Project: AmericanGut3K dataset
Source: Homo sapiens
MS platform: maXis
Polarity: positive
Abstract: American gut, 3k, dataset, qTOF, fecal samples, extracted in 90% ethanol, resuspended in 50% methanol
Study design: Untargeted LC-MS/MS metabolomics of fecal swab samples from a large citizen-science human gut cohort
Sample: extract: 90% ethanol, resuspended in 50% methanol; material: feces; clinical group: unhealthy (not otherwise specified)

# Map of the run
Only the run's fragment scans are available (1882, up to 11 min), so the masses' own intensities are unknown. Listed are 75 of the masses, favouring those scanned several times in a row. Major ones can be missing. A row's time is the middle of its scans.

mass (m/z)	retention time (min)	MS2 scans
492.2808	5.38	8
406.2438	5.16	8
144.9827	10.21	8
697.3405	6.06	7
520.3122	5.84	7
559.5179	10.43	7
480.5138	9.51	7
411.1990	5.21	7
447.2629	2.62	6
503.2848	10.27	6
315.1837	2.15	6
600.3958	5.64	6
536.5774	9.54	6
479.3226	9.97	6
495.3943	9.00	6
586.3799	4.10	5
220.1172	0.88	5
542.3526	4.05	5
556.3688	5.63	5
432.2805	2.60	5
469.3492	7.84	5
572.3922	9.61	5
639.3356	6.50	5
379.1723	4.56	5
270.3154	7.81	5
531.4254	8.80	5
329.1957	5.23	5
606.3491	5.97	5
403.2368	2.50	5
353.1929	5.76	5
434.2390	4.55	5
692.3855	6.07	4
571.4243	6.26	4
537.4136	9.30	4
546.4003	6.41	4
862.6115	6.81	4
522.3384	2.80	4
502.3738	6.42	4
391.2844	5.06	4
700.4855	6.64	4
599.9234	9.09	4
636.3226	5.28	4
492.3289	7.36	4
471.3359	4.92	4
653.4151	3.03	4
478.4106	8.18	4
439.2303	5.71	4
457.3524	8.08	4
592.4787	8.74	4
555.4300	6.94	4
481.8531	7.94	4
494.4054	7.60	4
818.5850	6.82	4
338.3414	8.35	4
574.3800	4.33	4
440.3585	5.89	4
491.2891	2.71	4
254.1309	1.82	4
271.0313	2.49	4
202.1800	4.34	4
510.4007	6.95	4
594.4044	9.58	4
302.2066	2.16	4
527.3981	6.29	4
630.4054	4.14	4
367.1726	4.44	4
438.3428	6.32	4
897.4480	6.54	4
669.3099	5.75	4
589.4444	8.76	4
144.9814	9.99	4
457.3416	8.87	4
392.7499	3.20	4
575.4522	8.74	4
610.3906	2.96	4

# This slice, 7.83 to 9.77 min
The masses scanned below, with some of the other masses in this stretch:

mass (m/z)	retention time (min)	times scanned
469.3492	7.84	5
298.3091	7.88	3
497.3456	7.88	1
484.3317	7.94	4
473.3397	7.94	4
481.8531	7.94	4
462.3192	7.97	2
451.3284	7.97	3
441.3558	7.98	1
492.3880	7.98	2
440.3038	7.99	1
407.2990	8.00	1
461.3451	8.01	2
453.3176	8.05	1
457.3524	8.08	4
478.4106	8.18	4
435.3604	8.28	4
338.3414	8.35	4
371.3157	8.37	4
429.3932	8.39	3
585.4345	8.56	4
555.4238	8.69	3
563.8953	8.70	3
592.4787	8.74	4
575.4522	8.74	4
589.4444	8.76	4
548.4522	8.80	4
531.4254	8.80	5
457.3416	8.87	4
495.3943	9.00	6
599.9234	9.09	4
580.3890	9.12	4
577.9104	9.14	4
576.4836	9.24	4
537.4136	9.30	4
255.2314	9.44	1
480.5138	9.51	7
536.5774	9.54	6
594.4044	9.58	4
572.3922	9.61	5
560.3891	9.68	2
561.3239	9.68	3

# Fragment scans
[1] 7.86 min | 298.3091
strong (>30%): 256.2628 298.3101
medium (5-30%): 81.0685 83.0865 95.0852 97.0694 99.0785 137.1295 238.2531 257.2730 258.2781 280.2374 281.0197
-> Ion C19H40NO+, likely [M+H]+ of C19H39NO; structure open. (p = 0.72).
Peak assignments:
m/z 95.0852 C7H11+
m/z 238.2531 C16H32N+ loss of C3H8O
m/z 256.2628 C16H34NO+ loss of C3H6
m/z 298.3101 precursor

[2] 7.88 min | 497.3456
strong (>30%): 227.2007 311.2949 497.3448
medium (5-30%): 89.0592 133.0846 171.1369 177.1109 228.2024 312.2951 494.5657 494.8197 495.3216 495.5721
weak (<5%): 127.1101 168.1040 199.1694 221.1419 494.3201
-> Ion formula probably C28H49O7+. A better scan would help confirm this. (p = 0.74).
Peak assignments:
m/z 171.1369 C10H19O2+
m/z 199.1694 C12H23O2+
m/z 227.2007 C14H27O2+
m/z 311.2949 C20H39O2+
m/z 497.3448 precursor

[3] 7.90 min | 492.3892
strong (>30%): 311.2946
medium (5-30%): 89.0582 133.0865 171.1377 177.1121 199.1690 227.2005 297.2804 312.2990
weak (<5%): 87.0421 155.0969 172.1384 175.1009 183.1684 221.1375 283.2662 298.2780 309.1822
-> Ion formula probably C26H54NO7+. This ion alone may not settle the call. (p = 0.72).
Peak assignments:
m/z 171.1377 C10H19O2+
m/z 199.1690 C12H23O2+
m/z 227.2005 C14H27O2+
m/z 311.2946 C20H39O2+

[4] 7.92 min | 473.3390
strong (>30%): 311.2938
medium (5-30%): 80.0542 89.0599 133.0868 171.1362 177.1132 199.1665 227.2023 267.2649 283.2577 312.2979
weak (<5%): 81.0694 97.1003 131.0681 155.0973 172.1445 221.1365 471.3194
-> Ion formula probably C28H45N2O4+. A better scan would help confirm this. (p = 0.68).
Peak assignments:
m/z 311.2938 C20H39O2+

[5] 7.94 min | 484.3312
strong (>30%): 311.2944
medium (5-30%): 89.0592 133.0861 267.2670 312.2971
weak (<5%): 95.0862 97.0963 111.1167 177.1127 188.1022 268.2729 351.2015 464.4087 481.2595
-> Small ions: 89.0592 C4H9O2+.

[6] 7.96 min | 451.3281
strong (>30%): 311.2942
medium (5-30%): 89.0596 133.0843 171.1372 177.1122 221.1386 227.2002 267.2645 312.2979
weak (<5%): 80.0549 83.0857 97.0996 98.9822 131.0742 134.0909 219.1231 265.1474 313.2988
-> Small ions: 89.0596 C4H9O2+. Possible markers: 89.0596 (polyethylene glycol unit). Tentative formulas, best first: C23H47O8+ 0.21.

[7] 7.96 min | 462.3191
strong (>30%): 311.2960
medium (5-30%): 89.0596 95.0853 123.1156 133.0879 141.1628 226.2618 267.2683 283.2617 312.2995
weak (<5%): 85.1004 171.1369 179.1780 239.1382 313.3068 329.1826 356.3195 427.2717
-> Ion formula probably C27H44NO5+. A better scan would help confirm this.

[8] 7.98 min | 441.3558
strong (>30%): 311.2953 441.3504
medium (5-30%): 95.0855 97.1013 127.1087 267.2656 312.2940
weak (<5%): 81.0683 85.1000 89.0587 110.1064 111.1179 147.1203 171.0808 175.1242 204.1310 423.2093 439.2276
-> Small ions: 97.1013 C7H13+, 95.0855 C7H11+, 89.0587 C4H9O2+, 85.1000 C6H13+.

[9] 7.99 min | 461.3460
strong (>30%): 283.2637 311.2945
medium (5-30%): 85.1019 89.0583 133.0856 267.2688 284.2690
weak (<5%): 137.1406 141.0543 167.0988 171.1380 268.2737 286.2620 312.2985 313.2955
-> Tentatively CCCCCCCCCCCCCCCC(=O)OCCOCCOCCOCCC(=O)O or a related isomer (C25H48O7, [M+H]+). (p = 0.57).
Peak assignments:
m/z 85.1019 C6H13+
m/z 267.2688 C18H35O+
m/z 283.2637 C18H35O2+
m/z 311.2945 C20H39O2+

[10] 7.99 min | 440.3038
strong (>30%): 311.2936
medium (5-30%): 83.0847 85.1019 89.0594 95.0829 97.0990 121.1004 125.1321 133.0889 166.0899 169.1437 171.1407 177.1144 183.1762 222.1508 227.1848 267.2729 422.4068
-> Small ions: 169.1437 C8H17N4+, 125.1321 C9H17+, 121.1004 C9H13+, 89.0594 C4H9O2+, 85.1019 C6H13+, 83.0847 C6H11+.

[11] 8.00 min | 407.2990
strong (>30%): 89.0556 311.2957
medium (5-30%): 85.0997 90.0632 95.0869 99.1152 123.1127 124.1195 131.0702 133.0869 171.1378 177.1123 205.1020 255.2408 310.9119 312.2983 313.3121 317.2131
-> Ion formula probably C21H43O7+. A better scan would help confirm this. (p = 0.80).
Peak assignments:
m/z 131.0702 C6H11O3+
m/z 171.1378 C10H19O2+
m/z 311.2957 C20H39O2+ loss of CH4O5

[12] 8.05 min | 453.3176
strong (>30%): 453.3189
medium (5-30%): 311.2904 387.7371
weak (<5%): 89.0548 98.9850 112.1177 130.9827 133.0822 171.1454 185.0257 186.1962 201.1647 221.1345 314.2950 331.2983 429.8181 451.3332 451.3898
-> Ion formula probably C24H46NaO6+. A better scan would help confirm this.

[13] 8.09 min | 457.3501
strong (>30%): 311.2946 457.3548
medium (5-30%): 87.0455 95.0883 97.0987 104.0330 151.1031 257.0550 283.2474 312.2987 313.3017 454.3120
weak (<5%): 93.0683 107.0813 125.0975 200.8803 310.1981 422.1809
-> Ion formula probably C26H49O6+. A better scan would help confirm this. (p = 0.84).
Peak assignments:
m/z 311.2946 C20H39O2+
m/z 457.3548 precursor

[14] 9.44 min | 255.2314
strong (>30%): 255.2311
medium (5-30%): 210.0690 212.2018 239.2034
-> Ion formula probably C16H31O2+. A better scan would help confirm this.

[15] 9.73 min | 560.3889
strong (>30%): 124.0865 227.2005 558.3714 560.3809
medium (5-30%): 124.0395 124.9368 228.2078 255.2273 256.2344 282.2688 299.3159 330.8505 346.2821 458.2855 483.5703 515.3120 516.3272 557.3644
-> Small ions: 124.0395 C6H6NO2+.

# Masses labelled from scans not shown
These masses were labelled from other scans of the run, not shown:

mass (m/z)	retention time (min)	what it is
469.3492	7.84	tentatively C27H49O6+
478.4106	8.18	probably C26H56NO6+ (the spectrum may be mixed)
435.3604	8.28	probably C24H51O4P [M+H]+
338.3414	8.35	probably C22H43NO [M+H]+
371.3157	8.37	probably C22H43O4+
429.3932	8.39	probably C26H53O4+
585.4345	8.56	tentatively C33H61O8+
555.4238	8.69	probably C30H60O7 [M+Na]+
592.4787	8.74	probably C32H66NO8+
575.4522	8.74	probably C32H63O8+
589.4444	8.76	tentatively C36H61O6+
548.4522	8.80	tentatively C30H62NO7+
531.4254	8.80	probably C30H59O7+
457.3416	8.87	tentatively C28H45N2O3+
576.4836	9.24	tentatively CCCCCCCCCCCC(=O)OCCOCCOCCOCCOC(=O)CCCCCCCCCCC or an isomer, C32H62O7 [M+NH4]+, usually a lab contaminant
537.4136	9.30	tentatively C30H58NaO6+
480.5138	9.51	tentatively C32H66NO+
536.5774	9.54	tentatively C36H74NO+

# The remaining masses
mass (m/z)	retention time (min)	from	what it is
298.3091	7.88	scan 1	probably C19H39NO [M+H]+
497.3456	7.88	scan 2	tentatively C28H49O7+
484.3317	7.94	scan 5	no label
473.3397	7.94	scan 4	tentatively C28H45N2O4+
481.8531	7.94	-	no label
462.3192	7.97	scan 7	tentatively C27H44NO5+
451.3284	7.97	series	likely a PEG-type polymer or detergent, one of a series 44.026 Da apart in neutral mass
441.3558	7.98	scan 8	no label
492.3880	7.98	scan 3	tentatively C26H54NO7+
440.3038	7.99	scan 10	no label
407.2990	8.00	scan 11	tentatively C21H43O7+, in a PEG-type series, so probably a contaminant
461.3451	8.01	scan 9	tentatively CCCCCCCCCCCCCCCC(=O)OCCOCCOCCOCCC(=O)O or an isomer, C25H48O7 [M+H]+, usually a lab contaminant
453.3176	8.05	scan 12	tentatively C24H46NaO6+
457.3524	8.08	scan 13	tentatively C26H49O6+
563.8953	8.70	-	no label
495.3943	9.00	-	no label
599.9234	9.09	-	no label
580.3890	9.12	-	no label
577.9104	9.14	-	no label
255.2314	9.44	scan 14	tentatively C16H31O2+
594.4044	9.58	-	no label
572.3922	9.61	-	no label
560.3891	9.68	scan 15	no label
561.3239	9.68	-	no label